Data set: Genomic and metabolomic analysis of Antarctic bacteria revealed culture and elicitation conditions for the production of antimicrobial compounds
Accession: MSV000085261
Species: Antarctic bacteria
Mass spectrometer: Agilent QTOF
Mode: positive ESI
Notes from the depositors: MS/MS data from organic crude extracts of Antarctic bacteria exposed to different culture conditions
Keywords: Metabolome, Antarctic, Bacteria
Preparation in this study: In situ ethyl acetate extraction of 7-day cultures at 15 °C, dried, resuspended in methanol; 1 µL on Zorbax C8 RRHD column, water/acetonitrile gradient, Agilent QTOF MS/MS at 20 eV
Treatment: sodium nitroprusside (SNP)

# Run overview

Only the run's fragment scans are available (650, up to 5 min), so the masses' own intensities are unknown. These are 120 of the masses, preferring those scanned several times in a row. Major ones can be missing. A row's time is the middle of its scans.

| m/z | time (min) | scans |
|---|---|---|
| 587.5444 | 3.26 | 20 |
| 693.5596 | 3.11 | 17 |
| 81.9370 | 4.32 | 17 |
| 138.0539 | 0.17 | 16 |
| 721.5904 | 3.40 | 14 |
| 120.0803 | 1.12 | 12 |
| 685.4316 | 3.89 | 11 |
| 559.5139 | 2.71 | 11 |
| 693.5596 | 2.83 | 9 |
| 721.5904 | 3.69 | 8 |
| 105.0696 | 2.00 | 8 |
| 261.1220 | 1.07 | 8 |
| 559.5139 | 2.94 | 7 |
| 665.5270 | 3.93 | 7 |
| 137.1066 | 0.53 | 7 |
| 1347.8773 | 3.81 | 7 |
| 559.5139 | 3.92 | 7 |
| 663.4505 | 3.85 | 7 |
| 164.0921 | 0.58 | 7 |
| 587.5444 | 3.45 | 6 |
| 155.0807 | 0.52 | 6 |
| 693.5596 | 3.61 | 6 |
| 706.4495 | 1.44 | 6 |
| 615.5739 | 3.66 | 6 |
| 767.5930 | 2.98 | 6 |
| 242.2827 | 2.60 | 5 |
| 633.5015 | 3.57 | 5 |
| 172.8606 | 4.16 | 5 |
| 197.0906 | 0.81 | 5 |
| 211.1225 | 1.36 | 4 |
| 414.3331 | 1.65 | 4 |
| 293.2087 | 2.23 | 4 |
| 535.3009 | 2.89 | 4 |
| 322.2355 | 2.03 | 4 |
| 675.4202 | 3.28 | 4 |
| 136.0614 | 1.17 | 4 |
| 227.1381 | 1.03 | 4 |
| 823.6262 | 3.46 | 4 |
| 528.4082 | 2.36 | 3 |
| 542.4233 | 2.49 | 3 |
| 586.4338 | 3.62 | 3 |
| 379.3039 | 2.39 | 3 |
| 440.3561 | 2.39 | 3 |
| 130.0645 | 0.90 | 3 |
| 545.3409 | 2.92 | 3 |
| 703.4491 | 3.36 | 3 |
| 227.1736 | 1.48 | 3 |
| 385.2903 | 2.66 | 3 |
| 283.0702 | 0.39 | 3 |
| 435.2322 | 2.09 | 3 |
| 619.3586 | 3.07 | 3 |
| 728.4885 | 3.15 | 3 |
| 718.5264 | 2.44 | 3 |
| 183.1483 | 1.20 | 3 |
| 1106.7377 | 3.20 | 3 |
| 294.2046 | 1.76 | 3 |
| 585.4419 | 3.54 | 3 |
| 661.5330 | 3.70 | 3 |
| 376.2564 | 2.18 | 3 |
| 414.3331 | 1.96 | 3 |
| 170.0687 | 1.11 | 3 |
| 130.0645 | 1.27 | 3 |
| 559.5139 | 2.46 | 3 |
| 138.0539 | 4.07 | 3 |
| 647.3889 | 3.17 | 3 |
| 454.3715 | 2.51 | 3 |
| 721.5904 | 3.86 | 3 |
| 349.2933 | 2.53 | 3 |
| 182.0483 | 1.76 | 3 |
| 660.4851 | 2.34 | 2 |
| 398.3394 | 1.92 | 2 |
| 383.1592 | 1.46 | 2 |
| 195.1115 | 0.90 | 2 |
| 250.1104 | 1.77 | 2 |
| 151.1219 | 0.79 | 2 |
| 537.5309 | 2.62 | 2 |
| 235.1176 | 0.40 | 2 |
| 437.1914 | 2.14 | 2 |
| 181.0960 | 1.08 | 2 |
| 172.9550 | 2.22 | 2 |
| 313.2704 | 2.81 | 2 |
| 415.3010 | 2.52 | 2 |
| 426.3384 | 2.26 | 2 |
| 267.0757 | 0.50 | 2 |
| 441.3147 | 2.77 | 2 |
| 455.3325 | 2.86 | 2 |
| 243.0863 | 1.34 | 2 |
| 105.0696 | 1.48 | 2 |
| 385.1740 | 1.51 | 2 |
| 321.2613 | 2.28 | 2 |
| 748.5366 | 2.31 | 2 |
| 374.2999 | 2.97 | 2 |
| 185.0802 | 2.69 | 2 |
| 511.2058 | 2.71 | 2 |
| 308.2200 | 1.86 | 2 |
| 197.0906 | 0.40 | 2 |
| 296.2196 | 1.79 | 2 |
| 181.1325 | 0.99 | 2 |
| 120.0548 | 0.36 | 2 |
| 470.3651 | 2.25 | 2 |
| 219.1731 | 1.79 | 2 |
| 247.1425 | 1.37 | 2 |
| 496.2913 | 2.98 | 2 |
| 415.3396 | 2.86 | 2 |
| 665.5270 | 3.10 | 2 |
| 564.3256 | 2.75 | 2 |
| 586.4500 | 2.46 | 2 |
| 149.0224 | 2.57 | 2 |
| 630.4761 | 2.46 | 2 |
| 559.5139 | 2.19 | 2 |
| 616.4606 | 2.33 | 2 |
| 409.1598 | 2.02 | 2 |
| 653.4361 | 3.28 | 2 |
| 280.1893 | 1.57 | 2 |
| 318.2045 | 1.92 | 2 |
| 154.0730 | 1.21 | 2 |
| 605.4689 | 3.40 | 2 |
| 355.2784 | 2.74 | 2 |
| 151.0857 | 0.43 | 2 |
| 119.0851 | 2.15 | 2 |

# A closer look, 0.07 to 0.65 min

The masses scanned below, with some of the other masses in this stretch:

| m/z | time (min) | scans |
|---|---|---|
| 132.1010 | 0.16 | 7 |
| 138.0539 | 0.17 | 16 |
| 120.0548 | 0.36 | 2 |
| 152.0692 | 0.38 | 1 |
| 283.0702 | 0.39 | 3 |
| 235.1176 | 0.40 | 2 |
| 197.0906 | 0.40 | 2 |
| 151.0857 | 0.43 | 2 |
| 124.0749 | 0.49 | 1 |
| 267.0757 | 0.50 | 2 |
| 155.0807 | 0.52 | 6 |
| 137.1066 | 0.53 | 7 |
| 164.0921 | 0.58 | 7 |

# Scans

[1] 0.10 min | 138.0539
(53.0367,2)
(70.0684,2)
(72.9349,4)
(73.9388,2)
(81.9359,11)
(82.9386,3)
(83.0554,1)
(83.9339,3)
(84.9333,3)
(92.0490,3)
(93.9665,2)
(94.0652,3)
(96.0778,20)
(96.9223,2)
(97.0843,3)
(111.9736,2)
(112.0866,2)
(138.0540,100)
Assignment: Best ion formula, uncertain: C7H8NO2+.

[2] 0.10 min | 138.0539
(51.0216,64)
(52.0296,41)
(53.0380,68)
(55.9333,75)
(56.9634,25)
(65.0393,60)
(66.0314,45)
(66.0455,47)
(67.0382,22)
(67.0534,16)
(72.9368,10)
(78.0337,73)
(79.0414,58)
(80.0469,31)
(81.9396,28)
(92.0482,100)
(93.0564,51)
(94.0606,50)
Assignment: Ion formula C7H8NO2+; adduct and structure open. Class: Pyridines and derivatives.
Peak assignments: 92.0482 C6H6N+ loss of CH2O2 | 78.0337 C5H4N+ loss of C2H4O2 | 67.0534 C5H7+ loss of C2HNO2 | 65.0393 C5H5+ loss of C2H3NO2 | 53.0380 C4H5+ loss of C3H3NO2 | 51.0216 C4H3+ loss of C3H5NO2

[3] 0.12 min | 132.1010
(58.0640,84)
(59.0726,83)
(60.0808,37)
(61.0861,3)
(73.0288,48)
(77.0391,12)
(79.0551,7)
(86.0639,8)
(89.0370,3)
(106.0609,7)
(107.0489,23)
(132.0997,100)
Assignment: Candidate ion formulas, none certain: C6H14NO2+, score 0.63. Under C6H14NO2+: fragment formulas: 79.0551 C6H7+, 73.0288 C3H5O2+, 60.0808 C3H10N+, 58.0640 C3H8N+. Mass differences fit C3H9N to 73.0288.

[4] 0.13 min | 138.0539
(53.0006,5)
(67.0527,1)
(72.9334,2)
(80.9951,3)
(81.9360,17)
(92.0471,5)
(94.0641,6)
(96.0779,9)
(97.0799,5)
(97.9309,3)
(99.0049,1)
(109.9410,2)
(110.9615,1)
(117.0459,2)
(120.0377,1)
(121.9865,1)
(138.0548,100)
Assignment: Best ion formula, uncertain: C7H8NO2+.

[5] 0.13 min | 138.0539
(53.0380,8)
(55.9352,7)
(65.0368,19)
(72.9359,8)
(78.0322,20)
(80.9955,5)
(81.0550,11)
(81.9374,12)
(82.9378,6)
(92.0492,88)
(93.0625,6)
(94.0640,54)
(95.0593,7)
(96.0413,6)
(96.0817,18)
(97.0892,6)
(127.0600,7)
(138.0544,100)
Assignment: Ion formula C7H8NO2+; adduct and structure open. Class: Pyridines and derivatives.
Peak assignments: 138.0544 precursor | 94.0640 C6H8N+ loss of CO2 | 92.0492 C6H6N+ loss of CH2O2 | 80.9955 C4HO2+ loss of C3H7N | 78.0322 C5H4N+ loss of C2H4O2 | 65.0368 C5H5+ loss of C2H3NO2 | 53.0380 C4H5+ loss of C3H3NO2

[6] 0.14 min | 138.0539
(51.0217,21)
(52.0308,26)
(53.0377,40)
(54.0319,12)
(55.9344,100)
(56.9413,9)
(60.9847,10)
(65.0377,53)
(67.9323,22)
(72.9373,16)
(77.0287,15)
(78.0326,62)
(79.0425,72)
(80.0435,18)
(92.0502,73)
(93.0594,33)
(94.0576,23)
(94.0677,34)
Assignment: Ion formula C7H8NO2+; adduct and structure open. This scan alone may not settle the call.
Peak assignments: 92.0502 C6H6N+ loss of CH2O2 | 78.0326 C5H4N+ loss of C2H4O2 | 65.0377 C5H5+ loss of C2H3NO2 | 53.0377 C4H5+ loss of C3H3NO2 | 51.0217 C4H3+ loss of C3H5NO2

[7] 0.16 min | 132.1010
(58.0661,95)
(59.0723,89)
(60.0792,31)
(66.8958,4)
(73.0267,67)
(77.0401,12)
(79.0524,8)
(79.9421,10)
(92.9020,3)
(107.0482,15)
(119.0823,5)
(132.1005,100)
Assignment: Ion C6H14NO2+, likely [M+H]+ of C6H13NO2; structure open.
Possible structures for C6H13NO2 [M+H]+ (probability): Beta-alanine betaine, C[N+](C)(C)CCC(=O)[O-] 0.56 | none of these 0.44
Peak assignments: 132.1005 precursor | 79.0524 C6H7+ loss of 2 H2O + NH3 | 73.0267 C3H5O2+ loss of C3H9N | 60.0792 C3H10N+ loss of C3H4O2 | 58.0661 C3H8N+ loss of C3H6O2

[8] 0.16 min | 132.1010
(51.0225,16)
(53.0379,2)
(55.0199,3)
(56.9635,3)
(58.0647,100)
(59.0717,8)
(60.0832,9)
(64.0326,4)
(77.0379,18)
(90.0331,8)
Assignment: Ion C6H14NO2+, likely [M+H]+ of C6H13NO2; structure open.
Possible structures (probability): Alanine betaine, CC(C(=O)[O-])[N+](C)(C)C as [M+H]+ 0.29 | (2-methoxy-2-oxoethyl)-trimethylazanium, COC(=O)C[N+](C)(C)C as [M]+ 0.07 | Beta-alanine betaine, C[N+](C)(C)CCC(=O)[O-] as [M+H]+ 0.04 | (3-hydroxy-2-oxopropyl)-trimethylazanium, C[N+](C)(C)CC(=O)CO as [M]+ 0.04 | none of these 0.56
Peak assignments: 58.0647 C3H8N+ loss of C3H6O2 | 51.0225 C4H3+

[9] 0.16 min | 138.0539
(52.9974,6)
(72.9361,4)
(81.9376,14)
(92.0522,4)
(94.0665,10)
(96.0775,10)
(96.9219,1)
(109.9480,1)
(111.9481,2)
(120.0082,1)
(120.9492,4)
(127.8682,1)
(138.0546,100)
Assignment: Ion formula C7H8NO2+; adduct and structure open. This scan alone may not settle the call.

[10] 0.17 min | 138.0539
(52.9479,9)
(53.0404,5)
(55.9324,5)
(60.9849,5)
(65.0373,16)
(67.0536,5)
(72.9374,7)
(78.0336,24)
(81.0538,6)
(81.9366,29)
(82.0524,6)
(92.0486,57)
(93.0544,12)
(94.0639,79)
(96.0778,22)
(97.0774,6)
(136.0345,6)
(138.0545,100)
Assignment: Ion formula C7H8NO2+; adduct and structure open.
Peak assignments: 138.0545 precursor | 94.0639 C6H8N+ loss of CO2 | 92.0486 C6H6N+ loss of CH2O2 | 78.0336 C5H4N+ loss of C2H4O2 | 67.0536 C5H7+ loss of C2HNO2 | 65.0373 C5H5+ loss of C2H3NO2

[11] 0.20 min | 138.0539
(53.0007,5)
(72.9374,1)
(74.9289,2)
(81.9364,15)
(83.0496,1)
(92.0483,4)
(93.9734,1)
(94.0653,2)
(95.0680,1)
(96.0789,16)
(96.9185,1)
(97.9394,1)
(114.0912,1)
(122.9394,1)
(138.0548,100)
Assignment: Best ion formula, uncertain: C7H8NO2+.

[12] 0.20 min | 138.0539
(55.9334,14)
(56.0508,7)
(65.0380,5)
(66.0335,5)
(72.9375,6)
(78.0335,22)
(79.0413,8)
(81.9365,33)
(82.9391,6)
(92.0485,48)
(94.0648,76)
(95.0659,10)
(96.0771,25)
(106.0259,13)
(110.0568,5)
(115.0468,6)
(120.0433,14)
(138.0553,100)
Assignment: Ion formula C7H8NO2+; adduct and structure open.
Peak assignments: 138.0553 precursor | 120.0433 C7H6NO+ loss of H2O | 94.0648 C6H8N+ loss of CO2 | 92.0485 C6H6N+ loss of CH2O2 | 78.0335 C5H4N+ loss of C2H4O2 | 66.0335 C4H4N+ loss of C3H4O2 | 65.0380 C5H5+ loss of C2H3NO2 | 56.0508 C3H6N+ loss of C4H2O2

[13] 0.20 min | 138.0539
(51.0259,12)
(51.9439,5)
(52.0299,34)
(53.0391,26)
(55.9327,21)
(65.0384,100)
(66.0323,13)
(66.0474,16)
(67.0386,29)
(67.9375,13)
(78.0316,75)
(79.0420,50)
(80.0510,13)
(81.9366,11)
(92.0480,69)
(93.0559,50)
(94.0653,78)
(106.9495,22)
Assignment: Ion formula C7H8NO2+; adduct and structure open. Class: Pyridines and derivatives.
Peak assignments: 94.0653 C6H8N+ loss of CO2 | 92.0480 C6H6N+ loss of CH2O2 | 66.0323 C4H4N+ loss of C3H4O2 | 65.0384 C5H5+ loss of C2H3NO2 | 53.0391 C4H5+ loss of C3H3NO2

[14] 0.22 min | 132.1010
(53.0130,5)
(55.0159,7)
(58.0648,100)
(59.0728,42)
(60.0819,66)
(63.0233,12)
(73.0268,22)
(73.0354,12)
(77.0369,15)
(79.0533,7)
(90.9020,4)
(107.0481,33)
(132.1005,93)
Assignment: Ion C6H14NO2+, likely [M+H]+ of C6H13NO2; structure open.
Possible structures for C6H13NO2 [M+H]+ (probability): Beta-alanine betaine, C[N+](C)(C)CCC(=O)[O-] 0.55 | none of these 0.45
Peak assignments: 132.1005 precursor | 79.0533 C6H7+ loss of 2 H2O + NH3 | 73.0268 C3H5O2+ loss of C3H9N | 63.0233 C5H3+ | 60.0819 C3H10N+ loss of C3H4O2 | 58.0648 C3H8N+ loss of C3H6O2

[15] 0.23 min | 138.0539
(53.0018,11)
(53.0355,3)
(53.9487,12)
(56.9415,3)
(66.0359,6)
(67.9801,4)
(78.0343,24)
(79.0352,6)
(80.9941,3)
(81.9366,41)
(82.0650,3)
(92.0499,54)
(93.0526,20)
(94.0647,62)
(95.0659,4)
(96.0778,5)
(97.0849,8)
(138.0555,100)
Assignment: Ion formula C7H8NO2+; adduct and structure open.
Peak assignments: 138.0555 precursor | 94.0647 C6H8N+ loss of CO2 | 92.0499 C6H6N+ loss of CH2O2 | 82.0650 C5H8N+ loss of C2O2 | 78.0343 C5H4N+ loss of C2H4O2 | 53.0018 C3HO+ loss of C4H7NO

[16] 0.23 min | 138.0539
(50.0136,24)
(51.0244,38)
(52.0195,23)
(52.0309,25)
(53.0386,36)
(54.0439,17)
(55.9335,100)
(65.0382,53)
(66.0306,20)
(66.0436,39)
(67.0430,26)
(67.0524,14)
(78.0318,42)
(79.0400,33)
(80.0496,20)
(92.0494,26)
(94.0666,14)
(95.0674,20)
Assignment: Ion formula C7H8NO2+; adduct and structure open. Some main peaks are unassigned, so the spectrum may be mixed.

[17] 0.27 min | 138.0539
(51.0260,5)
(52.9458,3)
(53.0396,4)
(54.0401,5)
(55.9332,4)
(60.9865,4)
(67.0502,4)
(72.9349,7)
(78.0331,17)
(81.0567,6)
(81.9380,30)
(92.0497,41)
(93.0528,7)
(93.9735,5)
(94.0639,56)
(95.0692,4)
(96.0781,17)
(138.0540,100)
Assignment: Ion formula C7H8NO2+; adduct and structure open. Class: Pyridines and derivatives.
Peak assignments: 138.0540 precursor | 94.0639 C6H8N+ loss of CO2 | 92.0497 C6H6N+ loss of CH2O2 | 78.0331 C5H4N+ loss of C2H4O2 | 53.0396 C4H5+ loss of C3H3NO2

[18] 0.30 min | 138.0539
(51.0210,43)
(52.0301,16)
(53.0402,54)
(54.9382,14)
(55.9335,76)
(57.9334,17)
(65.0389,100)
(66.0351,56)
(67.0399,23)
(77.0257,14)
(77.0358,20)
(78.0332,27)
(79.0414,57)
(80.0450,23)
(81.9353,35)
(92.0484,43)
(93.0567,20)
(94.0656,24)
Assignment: Ion formula C7H8NO2+; adduct and structure open. Class: Pyridines and derivatives.
Peak assignments: 94.0656 C6H8N+ loss of CO2 | 92.0484 C6H6N+ loss of CH2O2 | 78.0332 C5H4N+ loss of C2H4O2 | 66.0351 C4H4N+ loss of C3H4O2 | 65.0389 C5H5+ loss of C2H3NO2

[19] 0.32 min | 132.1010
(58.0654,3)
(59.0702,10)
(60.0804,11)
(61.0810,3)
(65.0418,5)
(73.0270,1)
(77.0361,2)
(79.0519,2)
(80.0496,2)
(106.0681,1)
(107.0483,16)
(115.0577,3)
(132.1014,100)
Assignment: Ion formula C6H14NO2+; adduct and structure open. This scan alone may not settle the call.

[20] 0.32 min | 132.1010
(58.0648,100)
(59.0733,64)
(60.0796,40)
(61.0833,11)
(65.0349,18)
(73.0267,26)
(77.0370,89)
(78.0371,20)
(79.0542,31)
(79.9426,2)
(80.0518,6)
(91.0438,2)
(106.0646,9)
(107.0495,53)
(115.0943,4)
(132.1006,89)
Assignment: Ion formula C6H14NO2+; adduct and structure open. This scan alone may not settle the call.
Possible structures (probability): (2-hydroxy-3-oxopropyl)-trimethylazanium, C[N+](C)(C)CC(O)C=O as [M]+ 0.17 | Beta-alanine betaine, C[N+](C)(C)CCC(=O)[O-] as [M+H]+ 0.13 | none of these 0.70
Peak assignments: 132.1006 precursor | 79.0542 C6H7+ loss of 2 H2O + NH3 | 73.0267 C3H5O2+ loss of C3H9N | 60.0796 C3H10N+ loss of C3H4O2 | 58.0648 C3H8N+ loss of C3H6O2

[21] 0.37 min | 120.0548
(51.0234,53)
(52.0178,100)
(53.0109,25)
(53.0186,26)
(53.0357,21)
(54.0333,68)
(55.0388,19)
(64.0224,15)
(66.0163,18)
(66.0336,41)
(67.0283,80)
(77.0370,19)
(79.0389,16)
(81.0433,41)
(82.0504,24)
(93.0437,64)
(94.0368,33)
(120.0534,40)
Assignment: Best ion formula, uncertain: C6H6N3+.
Peak assignments: 93.0437 C5H5N2+ loss of HCN | 81.0433 C4H5N2+ loss of C2HN | 67.0283 C3H3N2+ loss of C3H3N | 66.0336 C4H4N+ loss of C2H2N2 | 54.0333 C3H4N+ loss of C3H2N2 | 52.0178 C3H2N+ loss of C3H4N2 | 51.0234 C4H3+ loss of C2H3N3

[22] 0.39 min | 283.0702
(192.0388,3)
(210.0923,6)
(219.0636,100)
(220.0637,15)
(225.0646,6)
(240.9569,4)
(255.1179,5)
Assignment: Candidate ion formulas, none certain: C15H11N2O4+, score 0.48; C11H17NaO5P+, score 0.13.

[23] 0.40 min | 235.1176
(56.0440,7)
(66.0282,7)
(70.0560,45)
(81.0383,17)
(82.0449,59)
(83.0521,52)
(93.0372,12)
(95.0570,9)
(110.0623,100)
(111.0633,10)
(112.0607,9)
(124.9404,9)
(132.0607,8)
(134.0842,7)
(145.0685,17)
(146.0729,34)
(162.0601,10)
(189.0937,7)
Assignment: Ion formula C11H15N4O2+; adduct and structure open. This scan alone may not settle the call. Some main peaks are unassigned, so the spectrum may be mixed.

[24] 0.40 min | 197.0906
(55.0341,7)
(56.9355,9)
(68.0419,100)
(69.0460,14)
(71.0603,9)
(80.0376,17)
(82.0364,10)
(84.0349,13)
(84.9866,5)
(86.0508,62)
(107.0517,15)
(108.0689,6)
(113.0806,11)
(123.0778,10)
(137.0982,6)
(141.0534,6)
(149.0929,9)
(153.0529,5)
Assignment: Best ion formula, uncertain: C9H13N2O3+. This scan alone may not settle the call. Some main peaks are unassigned, so the spectrum may be mixed.

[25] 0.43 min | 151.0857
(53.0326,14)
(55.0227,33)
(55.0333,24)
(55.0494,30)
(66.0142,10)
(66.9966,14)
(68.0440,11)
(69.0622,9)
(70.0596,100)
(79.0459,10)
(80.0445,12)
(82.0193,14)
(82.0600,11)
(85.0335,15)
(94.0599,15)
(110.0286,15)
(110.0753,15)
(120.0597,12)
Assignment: Best ion formula, uncertain: C8H11N2O+. Some main peaks are unassigned, so the spectrum may be mixed.

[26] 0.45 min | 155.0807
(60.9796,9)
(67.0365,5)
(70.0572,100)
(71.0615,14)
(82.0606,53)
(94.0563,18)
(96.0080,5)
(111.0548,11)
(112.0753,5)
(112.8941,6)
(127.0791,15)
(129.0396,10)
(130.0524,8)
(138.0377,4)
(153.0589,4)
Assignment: Ion formula C7H11N2O2+; adduct and structure open. Some main peaks are unassigned, so the spectrum may be mixed.

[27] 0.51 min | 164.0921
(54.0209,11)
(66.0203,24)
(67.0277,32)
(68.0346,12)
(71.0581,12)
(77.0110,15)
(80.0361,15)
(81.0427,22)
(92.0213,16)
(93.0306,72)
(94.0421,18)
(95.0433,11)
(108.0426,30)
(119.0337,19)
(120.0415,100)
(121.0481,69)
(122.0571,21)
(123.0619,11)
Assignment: [M+H]+ of C7H9N5: 6-dimethylaminopurine, CN(C)c1ncnc2nc[nH]c12.
Possible structures for C7H9N5 [M+H]+ (probability): 6-dimethylaminopurine, CN(C)c1ncnc2nc[nH]c12 0.92 | none of these 0.08
Peak assignments: 119.0337 C5H3N4+ loss of C2H7N | 67.0277 C3H3N2+ loss of C4H7N3

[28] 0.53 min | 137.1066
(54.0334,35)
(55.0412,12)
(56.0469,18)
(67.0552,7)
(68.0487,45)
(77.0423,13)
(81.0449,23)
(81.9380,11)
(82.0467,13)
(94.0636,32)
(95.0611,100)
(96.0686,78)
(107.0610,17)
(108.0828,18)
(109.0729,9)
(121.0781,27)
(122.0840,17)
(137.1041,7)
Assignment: Ion C8H13N2+, likely [M+H]+ of C8H12N2; structure open.
Peak assignments: 107.0610 C6H7N2+ loss of C2H6 | 95.0611 C5H7N2+ loss of C3H6 | 94.0636 C6H8N+ loss of C2H5N | 81.0449 C4H5N2+ loss of C4H8 | 68.0487 C4H6N+ loss of C4H7N | 67.0552 C5H7+ loss of C3H6N2 | 54.0334 C3H4N+ loss of C5H9N

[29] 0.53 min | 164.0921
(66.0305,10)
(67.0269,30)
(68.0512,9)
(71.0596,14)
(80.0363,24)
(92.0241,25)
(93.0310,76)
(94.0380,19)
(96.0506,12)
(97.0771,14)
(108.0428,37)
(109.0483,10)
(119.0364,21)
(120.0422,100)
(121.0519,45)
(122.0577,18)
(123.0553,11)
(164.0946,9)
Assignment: Level 3: C7H9N5 | [M+H]+ | 6-dimethylaminopurine or isomer | CN(C)c1ncnc2[nH]cnc12.
Peak assignments: 121.0519 C5H5N4+ loss of C2H5N | 119.0364 C5H3N4+ loss of C2H7N | 92.0241 C4H2N3+ loss of C3H8N2 | 71.0596 C3H7N2+ loss of C4H3N3

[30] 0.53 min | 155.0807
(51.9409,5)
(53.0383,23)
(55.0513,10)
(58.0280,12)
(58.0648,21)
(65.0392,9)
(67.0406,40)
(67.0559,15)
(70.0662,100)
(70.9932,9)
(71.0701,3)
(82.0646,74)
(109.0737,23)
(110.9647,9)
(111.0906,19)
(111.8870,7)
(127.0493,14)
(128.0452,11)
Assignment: Ion C7H11N2O2+, likely [M+H]+ of C7H10N2O2; structure open.
Possible structures for C7H10N2O2 [M+H]+ (probability): Cyclo-prolylglycine, O=C1NCC(=O)N2CCCC12 0.22 | 2,3-dimethyl-1,2-dihydropyrazine-5-carboxylic acid, CC1=NC(C(=O)O)=CNC1C 0.06 | 1,4,5,6,7,8-hexahydro-[1,2]oxazolo[4,3-c]azepin-3-one, O=c1o[nH]c2c1CNCCC2 0.04 | none of these 0.68
Peak assignments: 127.0493 C5H7N2O2+ loss of C2H4 | 111.0906 C6H11N2+ loss of CO2 | 82.0646 C5H8N+ loss of C2H3NO2 | 70.0662 C4H8N+ loss of C3H3NO2 | 65.0392 C5H5+ loss of C2H6N2O2 | 58.0648 C3H8N+ loss of C4H3NO2 | 58.0280 C2H4NO+ loss of C5H7NO | 53.0383 C4H5+

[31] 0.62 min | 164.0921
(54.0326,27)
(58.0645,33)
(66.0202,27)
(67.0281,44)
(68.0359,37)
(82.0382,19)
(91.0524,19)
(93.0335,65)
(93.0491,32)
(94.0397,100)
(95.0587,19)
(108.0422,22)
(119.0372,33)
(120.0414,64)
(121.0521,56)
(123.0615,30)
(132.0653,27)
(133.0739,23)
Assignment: C7H9N5, [M+H]+: 6-dimethylaminopurine or an isomer (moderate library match). CN(C)c1ncnc2[nH]cnc12.
Peak assignments: 121.0521 C5H5N4+ loss of C2H5N | 95.0587 C5H7N2+ loss of C2H3N3 | 94.0397 C4H4N3+ loss of C3H6N2 | 82.0382 C3H4N3+ loss of C4H6N2 | 67.0281 C3H3N2+ loss of C4H7N3

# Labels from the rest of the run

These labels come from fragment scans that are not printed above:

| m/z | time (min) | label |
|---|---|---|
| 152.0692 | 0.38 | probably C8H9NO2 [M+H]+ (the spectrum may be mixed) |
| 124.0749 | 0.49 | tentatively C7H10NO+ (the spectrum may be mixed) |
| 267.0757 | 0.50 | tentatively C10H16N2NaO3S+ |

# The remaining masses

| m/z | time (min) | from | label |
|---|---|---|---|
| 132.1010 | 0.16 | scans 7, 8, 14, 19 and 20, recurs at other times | probably C6H13NO2 [M+H]+ (perhaps background, or a peak's tail) |
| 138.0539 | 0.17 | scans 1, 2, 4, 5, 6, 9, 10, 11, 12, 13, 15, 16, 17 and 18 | tentatively C7H8NO2+ |
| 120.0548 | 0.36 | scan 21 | tentatively C6H6N3+ |
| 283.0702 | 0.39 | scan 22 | not assigned |
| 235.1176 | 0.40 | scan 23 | probably C11H15N4O2+ (the spectrum may be mixed) |
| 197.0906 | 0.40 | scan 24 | tentatively C9H13N2O3+ (the spectrum may be mixed) |
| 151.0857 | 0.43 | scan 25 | tentatively C8H11N2O+ (the spectrum may be mixed) |
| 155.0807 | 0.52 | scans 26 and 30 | probably C7H10N2O2 [M+H]+ |
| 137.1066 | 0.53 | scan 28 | probably C8H12N2 [M+H]+ |
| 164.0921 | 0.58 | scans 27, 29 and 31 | 6-dimethylaminopurine, C7H9N5 [M+H]+ |